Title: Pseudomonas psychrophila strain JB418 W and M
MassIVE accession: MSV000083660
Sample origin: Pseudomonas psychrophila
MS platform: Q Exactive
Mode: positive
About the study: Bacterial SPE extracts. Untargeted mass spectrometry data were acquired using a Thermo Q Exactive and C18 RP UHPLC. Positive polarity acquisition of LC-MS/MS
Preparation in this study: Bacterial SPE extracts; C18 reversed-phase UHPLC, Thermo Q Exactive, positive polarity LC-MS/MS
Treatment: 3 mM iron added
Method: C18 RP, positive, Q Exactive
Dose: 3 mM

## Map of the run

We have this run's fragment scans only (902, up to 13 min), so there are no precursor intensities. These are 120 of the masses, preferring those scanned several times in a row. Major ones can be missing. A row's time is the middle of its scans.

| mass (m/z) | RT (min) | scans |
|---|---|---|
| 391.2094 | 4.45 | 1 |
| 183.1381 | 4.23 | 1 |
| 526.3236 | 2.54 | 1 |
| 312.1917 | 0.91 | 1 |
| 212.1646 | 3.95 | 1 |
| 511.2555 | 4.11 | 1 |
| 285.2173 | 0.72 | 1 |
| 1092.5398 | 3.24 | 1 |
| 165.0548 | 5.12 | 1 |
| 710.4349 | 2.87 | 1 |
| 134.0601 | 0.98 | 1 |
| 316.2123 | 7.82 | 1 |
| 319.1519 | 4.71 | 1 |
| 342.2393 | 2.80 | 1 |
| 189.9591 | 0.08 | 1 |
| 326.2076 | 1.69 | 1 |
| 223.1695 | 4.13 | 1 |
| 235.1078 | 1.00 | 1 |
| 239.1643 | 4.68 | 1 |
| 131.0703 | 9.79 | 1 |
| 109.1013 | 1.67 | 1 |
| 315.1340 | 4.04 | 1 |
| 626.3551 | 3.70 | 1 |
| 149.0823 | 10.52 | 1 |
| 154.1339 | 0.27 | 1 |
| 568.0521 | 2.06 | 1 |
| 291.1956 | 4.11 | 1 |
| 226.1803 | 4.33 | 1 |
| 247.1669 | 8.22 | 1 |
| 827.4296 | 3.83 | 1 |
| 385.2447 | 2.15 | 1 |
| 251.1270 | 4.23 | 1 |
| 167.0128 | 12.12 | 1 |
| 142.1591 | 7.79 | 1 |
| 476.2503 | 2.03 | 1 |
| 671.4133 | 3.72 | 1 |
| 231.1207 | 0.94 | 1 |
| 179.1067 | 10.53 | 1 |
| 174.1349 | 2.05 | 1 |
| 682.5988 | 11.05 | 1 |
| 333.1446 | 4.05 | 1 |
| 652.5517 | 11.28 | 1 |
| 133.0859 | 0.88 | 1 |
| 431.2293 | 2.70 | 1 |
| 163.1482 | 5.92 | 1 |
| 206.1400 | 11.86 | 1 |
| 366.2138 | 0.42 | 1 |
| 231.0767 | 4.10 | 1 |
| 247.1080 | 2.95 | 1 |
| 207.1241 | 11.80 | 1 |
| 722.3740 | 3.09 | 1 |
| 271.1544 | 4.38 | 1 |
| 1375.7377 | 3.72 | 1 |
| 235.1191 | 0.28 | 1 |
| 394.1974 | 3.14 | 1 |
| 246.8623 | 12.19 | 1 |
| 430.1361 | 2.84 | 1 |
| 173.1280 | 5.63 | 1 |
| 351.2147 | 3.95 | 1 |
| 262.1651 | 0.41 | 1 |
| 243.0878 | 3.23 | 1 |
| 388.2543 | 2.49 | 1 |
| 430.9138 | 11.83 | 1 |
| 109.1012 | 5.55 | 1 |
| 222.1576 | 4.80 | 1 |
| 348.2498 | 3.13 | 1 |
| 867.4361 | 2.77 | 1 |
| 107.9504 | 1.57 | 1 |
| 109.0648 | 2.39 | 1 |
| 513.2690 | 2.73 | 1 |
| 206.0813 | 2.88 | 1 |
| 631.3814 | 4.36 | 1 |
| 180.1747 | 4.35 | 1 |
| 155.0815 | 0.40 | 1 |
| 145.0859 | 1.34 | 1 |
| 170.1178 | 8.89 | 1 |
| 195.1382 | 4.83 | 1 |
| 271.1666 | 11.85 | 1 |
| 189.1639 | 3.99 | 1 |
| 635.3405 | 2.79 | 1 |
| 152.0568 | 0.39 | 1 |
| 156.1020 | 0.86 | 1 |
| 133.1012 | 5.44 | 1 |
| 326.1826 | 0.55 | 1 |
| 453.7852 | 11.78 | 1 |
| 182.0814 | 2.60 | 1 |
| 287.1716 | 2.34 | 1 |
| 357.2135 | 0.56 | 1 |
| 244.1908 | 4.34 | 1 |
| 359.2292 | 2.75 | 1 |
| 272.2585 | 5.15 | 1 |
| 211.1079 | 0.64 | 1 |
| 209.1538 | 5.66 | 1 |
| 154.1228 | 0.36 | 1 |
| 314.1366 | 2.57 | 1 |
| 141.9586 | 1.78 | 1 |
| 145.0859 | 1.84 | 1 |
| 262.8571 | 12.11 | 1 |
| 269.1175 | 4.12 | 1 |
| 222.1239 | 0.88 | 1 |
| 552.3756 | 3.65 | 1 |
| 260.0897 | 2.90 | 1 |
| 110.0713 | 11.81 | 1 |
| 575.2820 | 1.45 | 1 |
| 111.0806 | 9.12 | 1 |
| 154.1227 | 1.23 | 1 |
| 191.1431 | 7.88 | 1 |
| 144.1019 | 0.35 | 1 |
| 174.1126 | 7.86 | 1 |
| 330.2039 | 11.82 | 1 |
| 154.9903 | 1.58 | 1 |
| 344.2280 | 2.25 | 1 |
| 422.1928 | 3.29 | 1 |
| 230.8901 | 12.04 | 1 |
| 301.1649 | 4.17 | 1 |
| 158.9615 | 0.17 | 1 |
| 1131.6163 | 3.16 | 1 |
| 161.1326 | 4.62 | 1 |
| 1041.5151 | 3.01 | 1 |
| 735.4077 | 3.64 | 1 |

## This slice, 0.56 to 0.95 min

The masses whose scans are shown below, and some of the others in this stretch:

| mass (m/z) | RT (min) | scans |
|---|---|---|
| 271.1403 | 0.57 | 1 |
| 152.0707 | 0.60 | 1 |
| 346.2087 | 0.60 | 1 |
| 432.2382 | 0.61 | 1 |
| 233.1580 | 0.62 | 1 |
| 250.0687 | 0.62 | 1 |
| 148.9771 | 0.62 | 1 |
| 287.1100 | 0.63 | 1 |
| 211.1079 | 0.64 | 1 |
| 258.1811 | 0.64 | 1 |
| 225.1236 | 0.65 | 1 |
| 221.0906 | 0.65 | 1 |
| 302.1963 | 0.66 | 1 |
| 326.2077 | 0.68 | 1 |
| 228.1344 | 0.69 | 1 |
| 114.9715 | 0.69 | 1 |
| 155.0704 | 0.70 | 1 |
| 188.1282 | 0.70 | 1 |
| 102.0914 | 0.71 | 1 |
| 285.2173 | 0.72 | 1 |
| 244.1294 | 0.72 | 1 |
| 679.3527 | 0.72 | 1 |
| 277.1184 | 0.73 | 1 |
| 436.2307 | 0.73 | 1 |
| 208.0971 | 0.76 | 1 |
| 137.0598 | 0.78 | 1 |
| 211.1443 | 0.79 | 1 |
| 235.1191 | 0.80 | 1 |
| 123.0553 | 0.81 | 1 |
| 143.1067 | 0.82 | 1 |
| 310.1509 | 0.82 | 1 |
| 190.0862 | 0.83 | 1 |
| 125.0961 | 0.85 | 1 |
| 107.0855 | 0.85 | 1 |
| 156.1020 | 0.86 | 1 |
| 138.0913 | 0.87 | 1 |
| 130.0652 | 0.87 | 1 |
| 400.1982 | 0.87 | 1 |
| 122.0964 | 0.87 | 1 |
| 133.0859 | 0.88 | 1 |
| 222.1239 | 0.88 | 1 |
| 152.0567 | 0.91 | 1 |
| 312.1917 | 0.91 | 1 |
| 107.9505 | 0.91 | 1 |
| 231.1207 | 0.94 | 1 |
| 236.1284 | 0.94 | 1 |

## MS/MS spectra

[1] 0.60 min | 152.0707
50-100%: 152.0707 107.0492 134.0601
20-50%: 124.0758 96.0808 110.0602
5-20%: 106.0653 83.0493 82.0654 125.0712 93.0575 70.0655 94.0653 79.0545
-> Composition C8H10NO2+; not identified further. Estimated probability 0.99.
Assigned peaks:
- 70.0655 = C4H8N+
- 79.0545 = C6H7+
- 82.0654 = C5H8N+
- 83.0493 = C5H7O+
- 93.0575 = C6H7N+•
- 94.0653 = C6H8N+
- 96.0808 = C6H10N+
- 106.0653 = C7H8N+
- 107.0492 = C7H7O+
- 110.0602 = C6H8NO+
- 124.0758 = C7H10NO+
- 134.0601 = C8H8NO+
- 152.0707 = C8H10NO2+ (precursor)

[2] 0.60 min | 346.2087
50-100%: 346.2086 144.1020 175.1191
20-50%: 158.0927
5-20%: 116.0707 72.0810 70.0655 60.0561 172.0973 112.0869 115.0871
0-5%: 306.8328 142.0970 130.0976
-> Ion C14H28N5O5+, likely [M+H]+ of C14H27N5O5; structure open. Estimated probability 0.97.
Assigned peaks:
- 70.0655 = C4H8N+
- 72.0810 = C4H10N+
- 112.0869 = C5H10N3+
- 115.0871 = C5H11N2O+
- 116.0707 = C5H10NO2+
- 130.0976 = C5H12N3O+
- 142.0970 = C6H12N3O+
- 144.1020 = C7H14NO2+
- 158.0927 = C6H12N3O2+
- 172.0973 = C8H14NO3+
- 175.1191 = C6H15N4O2+
- 346.2086 = C14H28N5O5+ (precursor)

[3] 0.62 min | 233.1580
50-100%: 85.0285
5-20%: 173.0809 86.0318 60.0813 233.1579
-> Composition C11H22NO4+; not identified further. Estimated probability 0.98. Class: Fatty Acyls. The selected precursor is its M+1 isotope peak.

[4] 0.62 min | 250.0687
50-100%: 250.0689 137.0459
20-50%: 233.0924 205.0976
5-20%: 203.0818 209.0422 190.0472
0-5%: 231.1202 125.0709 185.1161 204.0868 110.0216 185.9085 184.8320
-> By mass alone: 137.0459 C5H5N4O+. No formula scored well. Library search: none.

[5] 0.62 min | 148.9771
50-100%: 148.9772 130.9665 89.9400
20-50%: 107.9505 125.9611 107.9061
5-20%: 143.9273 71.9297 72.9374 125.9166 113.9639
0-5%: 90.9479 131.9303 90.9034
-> Reads as inorganic or metal-containing ion. Estimated probability 0.80.

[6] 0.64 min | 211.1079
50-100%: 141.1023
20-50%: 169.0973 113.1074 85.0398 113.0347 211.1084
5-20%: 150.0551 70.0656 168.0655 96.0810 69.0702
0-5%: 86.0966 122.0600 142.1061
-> Composition C10H15N2O3+; not identified further. Estimated probability 0.94. Class: Carboxylic acids and derivatives.
Chance of each structure for C10H14N2O3 [M+H]+:
- 1-acetyl-3-(2-methylpropylidene)piperazine-2,5-dione, CC(=O)N1CC(=O)NC(=CC(C)C)C1=O: 0.16
- none of these: 0.84
Assigned peaks:
- 69.0702 = C5H9+
- 70.0656 = C4H8N+
- 85.0398 = C3H5N2O+
- 86.0966 = C5H12N+
- 96.0810 = C6H10N+
- 113.0347 = C4H5N2O2+
- 113.1074 = C6H13N2+
- 141.1023 = C7H13N2O+
- 150.0551 = C8H8NO2+
- 168.0655 = C8H10NO3+
- 169.0973 = C8H13N2O2+
- 211.1084 = C10H15N2O3+ (precursor)

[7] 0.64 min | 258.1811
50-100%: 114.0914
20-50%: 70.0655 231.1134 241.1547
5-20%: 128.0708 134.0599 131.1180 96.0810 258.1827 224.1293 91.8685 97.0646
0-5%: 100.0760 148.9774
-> Ion C12H24N3O3+, likely [M+H]+ of C12H23N3O3; structure open. Estimated probability 0.91.
Chance of each structure for C12H23N3O3 [M+H]+:
- NC(=O)CCCCCNC(=O)CCCCC(N)=O (in silico): 0.18
- none of these: 0.82
Assigned peaks:
- 70.0655 = C4H8N+
- 96.0810 = C6H10N+
- 97.0646 = C6H9O+
- 100.0760 = C5H10NO+
- 114.0914 = C6H12NO+
- 128.0708 = C6H10NO2+
- 131.1180 = C6H15N2O+
- 134.0599 = C8H8NO+
- 241.1547 = C12H21N2O3+
- 258.1827 = C12H24N3O3+ (precursor)

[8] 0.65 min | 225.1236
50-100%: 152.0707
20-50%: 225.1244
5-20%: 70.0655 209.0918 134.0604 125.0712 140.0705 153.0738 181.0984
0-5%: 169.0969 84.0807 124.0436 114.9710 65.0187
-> Ion C11H17N2O3+, likely [M+H]+ of C11H16N2O3; structure open. Estimated probability 0.94. Class: Pyridines and derivatives.
Chance of each structure for C11H16N2O3 [M+H]+:
- CCC(=O)NCc1c(CO)cnc(C)c1O: 0.24
- none of these: 0.76
Assigned peaks:
- 70.0655 = C4H8N+
- 84.0807 = C5H10N+
- 125.0712 = C6H9N2O+
- 134.0604 = C8H8NO+
- 140.0705 = C7H10NO2+
- 152.0707 = C8H10NO2+
- 169.0969 = C8H13N2O2+
- 209.0918 = C10H13N2O3+
- 225.1244 = C11H17N2O3+ (precursor)

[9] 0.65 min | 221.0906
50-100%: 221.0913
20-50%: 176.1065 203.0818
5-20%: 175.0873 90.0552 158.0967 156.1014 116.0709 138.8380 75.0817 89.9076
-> By mass alone: 116.0709 C5H10NO2+, 90.0552 C3H8NO2+. No formula scored well. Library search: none.

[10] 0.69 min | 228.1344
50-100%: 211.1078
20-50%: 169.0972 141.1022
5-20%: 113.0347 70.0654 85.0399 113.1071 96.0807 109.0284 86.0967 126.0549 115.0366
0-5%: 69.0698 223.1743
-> Ion C10H18N3O3+, likely [M+H]+ of C10H17N3O3; structure open. Estimated probability 0.89. Class: Carboxylic acids and derivatives.
Chance of each structure for C10H17N3O3 [M+H]+:
- Cordycedipeptide A, CCC(C)C1NC(=O)C(CC(N)=O)NC1=O: 0.39
- CC(C)CC1NC(=O)C(CC(N)=O)NC1=O: 0.20
- none of these: 0.41
Assigned peaks:
- 69.0698 = C5H9+
- 70.0654 = C4H8N+
- 85.0399 = C3H5N2O+
- 86.0967 = C5H12N+
- 96.0807 = C6H10N+
- 109.0284 = C6H5O2+
- 113.0347 = C4H5N2O2+
- 113.1071 = C6H13N2+
- 126.0549 = C6H8NO2+
- 141.1022 = C7H13N2O+
- 169.0972 = C8H13N2O2+
- 211.1078 = C10H15N2O3+

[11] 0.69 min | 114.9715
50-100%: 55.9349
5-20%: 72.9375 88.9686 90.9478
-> Reads as inorganic or metal-containing ion. Estimated probability 0.80.

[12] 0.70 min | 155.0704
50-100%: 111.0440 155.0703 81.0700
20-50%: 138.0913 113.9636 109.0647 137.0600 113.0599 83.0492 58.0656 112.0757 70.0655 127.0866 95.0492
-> Neutral losses: H2O to 137.0600, C2H2O to 113.0599, CH2O2 to 109.0647, C2H2O3 to 81.0700. By mass alone: 137.0600 C8H9O2+, 113.0599 C6H9O2+, 111.0440 C6H7O2+, 109.0647 C7H9O+, 95.0492 C6H7O+, 83.0492 C5H7O+, 81.0700 C6H9+. No formula scored well. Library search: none.

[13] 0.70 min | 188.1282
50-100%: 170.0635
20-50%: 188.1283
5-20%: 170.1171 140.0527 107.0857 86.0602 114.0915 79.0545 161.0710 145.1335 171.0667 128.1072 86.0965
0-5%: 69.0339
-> Ion C9H18NO3+, likely [M+H]+ of C9H17NO3; structure open. Some main peaks are unassigned, so the spectrum may be mixed.

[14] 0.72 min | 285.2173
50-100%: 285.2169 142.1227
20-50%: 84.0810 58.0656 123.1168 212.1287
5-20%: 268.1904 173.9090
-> Ion C15H29N2O3+, likely [M+H]+ of C15H28N2O3; structure open. Estimated probability 0.73.
Chance of each structure for C15H28N2O3 [M+H]+:
- CC1(C)CC(NC(=O)CCCCC(=O)O)CC(C)(C)N1: 0.10
- none of these: 0.90
Assigned peaks:
- 58.0656 = C3H8N+
- 84.0810 = C5H10N+
- 123.1168 = C9H15+
- 142.1227 = C8H16NO+
- 212.1287 = C11H18NO3+
- 268.1904 = C15H26NO3+
- 285.2169 = C15H29N2O3+ (precursor)

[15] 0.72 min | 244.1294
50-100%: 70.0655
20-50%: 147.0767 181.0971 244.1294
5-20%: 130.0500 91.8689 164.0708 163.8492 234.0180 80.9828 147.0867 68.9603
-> Likely Pro-Gln, NC(=O)CCC(NC(=O)C1CCCN1)C(=O)O or a close isomer (C10H17N3O4, [M+H]+). Estimated probability 0.83. Class: Carboxylic acids and derivatives.
Chance of each structure for C10H17N3O4 [M+H]+:
- Pro-Gln, NC(=O)CCC(NC(=O)C1CCCN1)C(=O)O: 0.40
- none of these: 0.60
Assigned peaks:
- 70.0655 = C4H8N+
- 130.0500 = C5H8NO3+
- 147.0767 = C5H11N2O3+
- 164.0708 = C9H10NO2+
- 181.0971 = C9H13N2O2+
- 244.1294 = C10H18N3O4+ (precursor)

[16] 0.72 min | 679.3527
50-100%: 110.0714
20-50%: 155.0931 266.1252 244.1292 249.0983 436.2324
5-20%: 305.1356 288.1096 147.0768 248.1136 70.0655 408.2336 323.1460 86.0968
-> Ion C29H47N10O9+, likely [M+H]+ of C29H46N10O9; structure open. Estimated probability 0.98. Class: Polypeptides.
Assigned peaks:
- 70.0655 = C4H8N+
- 86.0968 = C5H12N+
- 110.0714 = C5H8N3+
- 147.0768 = C5H11N2O3+
- 155.0931 = C6H11N4O+
- 244.1292 = C10H18N3O4+
- 249.0983 = C11H13N4O3+
- 266.1252 = C11H16N5O3+
- 288.1096 = C13H14N5O3+
- 305.1356 = C13H17N6O3+
- 408.2336 = C17H34N3O8+

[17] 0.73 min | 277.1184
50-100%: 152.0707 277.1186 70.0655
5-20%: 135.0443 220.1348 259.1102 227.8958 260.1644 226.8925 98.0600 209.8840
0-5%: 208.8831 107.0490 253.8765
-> Tentatively JS-3, O=C1NC(Cc2ccc(O)c(O)c2)C(=O)N2CCCC12 or a related isomer (C14H16N2O4, [M+H]+). Estimated probability 0.60. Class: Carboxylic acids and derivatives.
Assigned peaks:
- 70.0655 = C4H8N+
- 98.0600 = C5H8NO+
- 107.0490 = C7H7O+
- 135.0443 = C8H7O2+
- 152.0707 = C8H10NO2+
- 277.1186 = C14H17N2O4+ (precursor)

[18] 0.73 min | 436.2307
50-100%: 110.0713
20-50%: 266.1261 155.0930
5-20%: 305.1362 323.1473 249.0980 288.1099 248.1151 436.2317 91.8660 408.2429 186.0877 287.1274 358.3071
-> Ion C19H30N7O5+, likely [M+H]+ of C19H29N7O5; structure open. Estimated probability 0.94.
Assigned peaks:
- 110.0713 = C5H8N3+
- 155.0930 = C6H11N4O+
- 186.0877 = C7H12N3O3+
- 248.1151 = C11H14N5O2+
- 249.0980 = C11H13N4O3+
- 266.1261 = C13H18N2O4+•
- 288.1099 = C13H14N5O3+
- 305.1362 = C13H17N6O3+
- 323.1473 = C13H19N6O4+
- 436.2317 = C19H30N7O5+ (precursor)

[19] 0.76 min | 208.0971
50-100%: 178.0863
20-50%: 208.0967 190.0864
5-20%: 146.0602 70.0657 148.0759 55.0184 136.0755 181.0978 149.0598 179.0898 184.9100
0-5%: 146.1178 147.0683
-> Composition C11H14NO3+; not identified further. Estimated probability 1.00.
Assigned peaks:
- 55.0184 = C3H3O+
- 70.0657 = C4H8N+
- 136.0755 = C8H10NO+
- 146.0602 = C9H8NO+
- 148.0759 = C9H10NO+
- 149.0598 = C9H9O2+
- 178.0863 = C10H12NO2+
- 190.0864 = C11H12NO2+
- 208.0967 = C11H14NO3+ (precursor)

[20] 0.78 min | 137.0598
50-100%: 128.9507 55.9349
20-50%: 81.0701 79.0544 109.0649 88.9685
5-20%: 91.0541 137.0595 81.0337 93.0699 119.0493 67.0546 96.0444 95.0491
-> Composition C8H9O2+; not identified further.

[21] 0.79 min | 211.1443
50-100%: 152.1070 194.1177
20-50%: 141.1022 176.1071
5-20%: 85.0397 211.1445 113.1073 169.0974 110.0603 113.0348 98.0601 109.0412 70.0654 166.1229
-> Composition C11H19N2O2+; not identified further. Estimated probability 1.00.
Assigned peaks:
- 70.0654 = C4H8N+
- 85.0397 = C3H5N2O+
- 98.0601 = C5H8NO+
- 110.0603 = C6H8NO+
- 113.0348 = C4H5N2O2+
- 113.1073 = C6H13N2+
- 141.1022 = C7H13N2O+
- 152.1070 = C9H14NO+
- 166.1229 = C10H16NO+
- 169.0974 = C8H13N2O2+
- 176.1071 = C11H14NO+
- 194.1177 = C11H16NO2+
- 211.1445 = C11H19N2O2+ (precursor)

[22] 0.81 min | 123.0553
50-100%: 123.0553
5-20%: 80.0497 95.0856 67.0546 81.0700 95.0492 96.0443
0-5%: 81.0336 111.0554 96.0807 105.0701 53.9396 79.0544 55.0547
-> [M+H]+ of C6H6N2O, probably Nicotinamide, NC(=O)c1cccnc1. Estimated probability 0.78. Class: Pyridines and derivatives.
Chance of each structure for C6H6N2O [M+H]+:
- Nicotinamide, NC(=O)c1cccnc1: 0.78
- none of these: 0.22
Assigned peaks:
- 55.0547 = C4H7+
- 67.0546 = C5H7+
- 80.0497 = C5H6N+
- 81.0336 = C5H5O+
- 96.0443 = C5H6NO+
- 123.0553 = C6H7N2O+ (precursor)

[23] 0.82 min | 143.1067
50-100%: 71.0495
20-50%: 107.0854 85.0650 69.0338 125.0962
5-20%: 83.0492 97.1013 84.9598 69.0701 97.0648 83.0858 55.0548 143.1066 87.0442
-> Ion C8H15O2+, likely [M+H]+ of C8H14O2; structure open. Estimated probability 0.87.
Assigned peaks:
- 55.0548 = C4H7+
- 69.0338 = C4H5O+
- 69.0701 = C5H9+
- 71.0495 = C4H7O+
- 83.0492 = C5H7O+
- 83.0858 = C6H11+
- 85.0650 = C5H9O+
- 87.0442 = C4H7O2+
- 97.0648 = C6H9O+
- 97.1013 = C7H13+
- 107.0854 = C8H11+
- 125.0962 = C8H13O+
- 143.1066 = C8H15O2+ (precursor)

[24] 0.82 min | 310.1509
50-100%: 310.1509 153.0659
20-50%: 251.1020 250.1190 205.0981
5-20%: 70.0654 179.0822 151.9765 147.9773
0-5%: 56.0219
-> Ion C13H20N5O4+, likely [M+H]+ of C13H19N5O4; structure open. Estimated probability 0.94. Class: Carboxylic acids and derivatives.
Assigned peaks:
- 70.0654 = C4H8N+
- 153.0659 = C7H9N2O2+
- 179.0822 = C9H11N2O2+
- 205.0981 = C11H13N2O2+
- 250.1190 = C12H16N3O3+
- 251.1020 = C12H15N2O4+
- 310.1509 = C13H20N5O4+ (precursor)

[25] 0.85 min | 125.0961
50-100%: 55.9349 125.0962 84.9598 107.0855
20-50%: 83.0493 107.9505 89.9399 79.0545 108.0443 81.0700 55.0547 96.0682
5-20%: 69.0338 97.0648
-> Elutes with scan 23, and the two masses fit one molecule, C8H14O2, as [M+H]+ there and [M+H-H2O]+ here. So this ion is probably C8H13O+.

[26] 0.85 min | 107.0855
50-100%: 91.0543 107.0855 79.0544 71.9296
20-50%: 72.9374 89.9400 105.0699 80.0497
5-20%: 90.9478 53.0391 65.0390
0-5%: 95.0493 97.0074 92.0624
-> Composition C8H11+; not identified further.

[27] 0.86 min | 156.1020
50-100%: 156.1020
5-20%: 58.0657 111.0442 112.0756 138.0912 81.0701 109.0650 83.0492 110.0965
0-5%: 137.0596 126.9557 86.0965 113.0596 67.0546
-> Composition C8H14NO2+; not identified further. Estimated probability 1.00.
Assigned peaks:
- 58.0657 = C3H8N+
- 67.0546 = C5H7+
- 81.0701 = C6H9+
- 83.0492 = C5H7O+
- 86.0965 = C5H12N+
- 109.0650 = C7H9O+
- 110.0965 = C7H12N+
- 111.0442 = C6H7O2+
- 112.0756 = C6H10NO+
- 113.0596 = C6H9O2+
- 138.0912 = C8H12NO+
- 156.1020 = C8H14NO2+ (precursor)

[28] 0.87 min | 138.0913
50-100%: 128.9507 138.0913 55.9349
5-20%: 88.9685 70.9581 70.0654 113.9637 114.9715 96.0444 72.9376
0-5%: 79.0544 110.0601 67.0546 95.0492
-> Reads as inorganic or metal-containing ion. Estimated probability 0.80.

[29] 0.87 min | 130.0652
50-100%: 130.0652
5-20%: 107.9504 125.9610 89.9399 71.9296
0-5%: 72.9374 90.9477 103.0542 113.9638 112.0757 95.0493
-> Ion formula probably C9H8N+.

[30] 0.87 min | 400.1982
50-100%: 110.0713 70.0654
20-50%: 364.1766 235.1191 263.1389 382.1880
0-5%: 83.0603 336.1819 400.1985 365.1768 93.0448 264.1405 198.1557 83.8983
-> Likely NC(Cc1cnc[nH]1)C(=O)N1CCCC1C(=O)NC(Cc1ccccc1)C(=O)O or a close isomer (C20H25N5O4, [M+H]+). Estimated probability 0.77. Class: Polypeptides.
Assigned peaks:
- 70.0654 = C4H8N+
- 83.0603 = C4H7N2+
- 110.0713 = C5H8N3+
- 235.1191 = C11H15N4O2+
- 263.1389 = C14H19N2O3+
- 336.1819 = C19H22N5O+
- 364.1766 = C20H22N5O2+
- 382.1880 = C20H24N5O3+
- 400.1985 = C20H26N5O4+ (precursor)

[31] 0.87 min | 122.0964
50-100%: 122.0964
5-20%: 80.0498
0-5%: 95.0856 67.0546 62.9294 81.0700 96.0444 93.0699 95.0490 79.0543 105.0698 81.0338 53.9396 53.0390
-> Composition C8H12N+; not identified further. Estimated probability 0.95.
Assigned peaks:
- 53.0390 = C4H5+
- 67.0546 = C5H7+
- 79.0543 = C6H7+
- 80.0498 = C5H6N+
- 81.0700 = C6H9+
- 93.0699 = C7H9+
- 95.0856 = C7H11+
- 105.0698 = C8H9+
- 122.0964 = C8H12N+ (precursor)

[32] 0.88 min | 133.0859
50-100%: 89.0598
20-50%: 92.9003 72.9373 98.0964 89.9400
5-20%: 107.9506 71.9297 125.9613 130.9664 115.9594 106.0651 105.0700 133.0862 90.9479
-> Composition C6H13O3+; not identified further. May be an in-source fragment. Some main peaks are unassigned, so the spectrum may be mixed.

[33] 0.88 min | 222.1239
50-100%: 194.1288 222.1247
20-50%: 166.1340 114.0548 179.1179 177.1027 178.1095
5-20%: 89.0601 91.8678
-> Ion formula probably C11H16N3O2+. Estimated probability 0.81.
Assigned peaks:
- 114.0548 = C5H8NO2+
- 166.1340 = C9H16N3+
- 177.1027 = C10H13N2O+
- 178.1095 = C10H14N2O+•
- 179.1179 = C10H15N2O+
- 194.1288 = C10H16N3O+
- 222.1247 = C11H16N3O2+ (precursor)

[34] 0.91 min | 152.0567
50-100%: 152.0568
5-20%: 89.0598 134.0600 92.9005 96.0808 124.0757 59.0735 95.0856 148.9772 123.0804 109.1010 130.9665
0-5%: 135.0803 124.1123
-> Composition C5H6N5O+; not identified further. This scan alone may not settle the call.

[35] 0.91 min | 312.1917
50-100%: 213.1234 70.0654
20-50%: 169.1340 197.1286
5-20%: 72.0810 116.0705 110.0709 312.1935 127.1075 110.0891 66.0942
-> [M+H]+ of Val-pro-pro (C15H25N3O4); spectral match. C(C)(C)C(N)C(=O)N1CCCC1C(=O)N1CCCC1C(=O)O. Belongs to Organic Polymers / Polypeptides.
Assigned peaks:
- 70.0654 = C4H8N+ pyrrolinium (proline/pyrrolidine immonium)
- 72.0810 = C4H10N+ valine immonium
- 116.0705 = C5H10NO2+ from *N1CCCC1C(=O)O
- 169.1340 = C9H17N2O+ from *C1CCCN1C(=O)C(N)C(C)C
- 197.1286 = C10H17N2O2+ from *C(=O)C1CCCN1C(=O)C(N)C(C)C
- 213.1234 = C10H17N2O3+ from *N1CCCC1C(=O)N1CCCC1C(=O)O
- 312.1935 = C15H26N3O4+ (precursor)

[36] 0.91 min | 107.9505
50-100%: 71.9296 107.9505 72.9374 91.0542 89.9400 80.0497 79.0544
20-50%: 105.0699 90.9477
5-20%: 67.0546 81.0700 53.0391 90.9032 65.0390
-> Likely iron adduct ion: FeH4O3+. This scan alone may not settle the call. Estimated probability 0.95.

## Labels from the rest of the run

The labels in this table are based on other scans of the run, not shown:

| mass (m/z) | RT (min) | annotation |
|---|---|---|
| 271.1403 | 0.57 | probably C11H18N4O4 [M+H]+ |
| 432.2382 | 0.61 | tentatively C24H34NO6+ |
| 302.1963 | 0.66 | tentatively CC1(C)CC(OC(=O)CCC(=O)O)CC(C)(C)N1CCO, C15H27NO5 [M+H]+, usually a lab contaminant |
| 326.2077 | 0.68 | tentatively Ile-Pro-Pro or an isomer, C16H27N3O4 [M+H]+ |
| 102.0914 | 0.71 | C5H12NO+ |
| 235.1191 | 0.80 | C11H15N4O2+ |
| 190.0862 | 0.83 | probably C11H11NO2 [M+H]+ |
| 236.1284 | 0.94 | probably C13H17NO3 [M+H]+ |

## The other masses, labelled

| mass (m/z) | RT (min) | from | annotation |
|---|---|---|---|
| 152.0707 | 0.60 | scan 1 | C8H10NO2+ |
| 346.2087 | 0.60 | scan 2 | probably C14H27N5O5 [M+H]+ |
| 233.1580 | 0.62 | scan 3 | perhaps an isotope peak of C11H22NO4+ |
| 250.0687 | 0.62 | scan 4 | unlabelled |
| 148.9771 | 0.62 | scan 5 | probably an inorganic or metal-containing ion |
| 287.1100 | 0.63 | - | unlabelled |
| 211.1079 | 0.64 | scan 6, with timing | probably [M+H-NH3]+ of the molecule that gives 228.1344 (C10H17N3O3) |
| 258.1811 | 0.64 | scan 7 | probably C12H23N3O3 [M+H]+ |
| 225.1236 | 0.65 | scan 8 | probably C11H16N2O3 [M+H]+ |
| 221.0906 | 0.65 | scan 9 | unlabelled |
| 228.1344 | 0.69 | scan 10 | probably C10H17N3O3 [M+H]+ |
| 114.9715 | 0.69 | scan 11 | probably an inorganic or metal-containing ion |
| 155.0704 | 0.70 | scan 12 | unlabelled |
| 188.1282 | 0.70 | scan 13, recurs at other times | probably C9H17NO3 [M+H]+ (the spectrum may be mixed) (perhaps background, or a peak's tail) |
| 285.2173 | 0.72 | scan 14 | probably C15H28N2O3 [M+H]+ |
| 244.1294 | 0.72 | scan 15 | likely Pro-Gln or an isomer, C10H17N3O4 [M+H]+ |
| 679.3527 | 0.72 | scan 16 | probably C29H46N10O9 [M+H]+ |
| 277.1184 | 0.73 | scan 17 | tentatively JS-3 or an isomer, C14H16N2O4 [M+H]+ |
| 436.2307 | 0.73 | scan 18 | probably C19H29N7O5 [M+H]+ |
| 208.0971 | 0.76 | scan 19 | C11H14NO3+ |
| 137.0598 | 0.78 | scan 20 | probably C8H9O2+ |
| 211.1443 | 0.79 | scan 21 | C11H19N2O2+ |
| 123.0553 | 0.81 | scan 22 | likely Nicotinamide, C6H6N2O [M+H]+ |
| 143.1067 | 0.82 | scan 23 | probably C8H14O2 [M+H]+ |
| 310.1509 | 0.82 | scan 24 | probably C13H19N5O4 [M+H]+ |
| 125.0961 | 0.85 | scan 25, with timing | probably [M+H-H2O]+ of the molecule that gives 143.1067 (C8H14O2) |
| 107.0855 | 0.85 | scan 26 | probably C8H11+ |
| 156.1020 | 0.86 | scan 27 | C8H14NO2+ |
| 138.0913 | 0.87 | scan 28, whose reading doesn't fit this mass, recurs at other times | unlabelled (perhaps background, or a peak's tail) |
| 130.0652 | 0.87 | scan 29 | tentatively C9H8N+ |
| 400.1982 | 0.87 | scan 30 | likely NC(Cc1cnc[nH]1)C(=O)N1CCCC1C(=O)NC(Cc1ccccc1)C(=O)O or an isomer, C20H25N5O4 [M+H]+ |
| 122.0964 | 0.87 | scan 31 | C8H12N+ |
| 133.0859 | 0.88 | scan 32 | probably C6H13O3+ (the spectrum may be mixed) |
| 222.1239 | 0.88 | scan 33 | tentatively C11H16N3O2+ |
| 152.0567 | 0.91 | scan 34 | probably C5H6N5O+ |
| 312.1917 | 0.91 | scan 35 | putatively Val-pro-pro, C15H25N3O4 [M+H]+ |
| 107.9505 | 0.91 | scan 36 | probably an iron adduct ion |
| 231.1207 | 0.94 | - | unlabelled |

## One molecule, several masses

- At 0.69 min, 2 masses probably come from one molecule, C10H17N3O3: 228.1344 [M+H]+ and 211.1079 [M+H-NH3]+.
- At 0.82 min, 2 masses probably come from one molecule, C8H14O2: 143.1067 [M+H]+ and 125.0961 [M+H-H2O]+.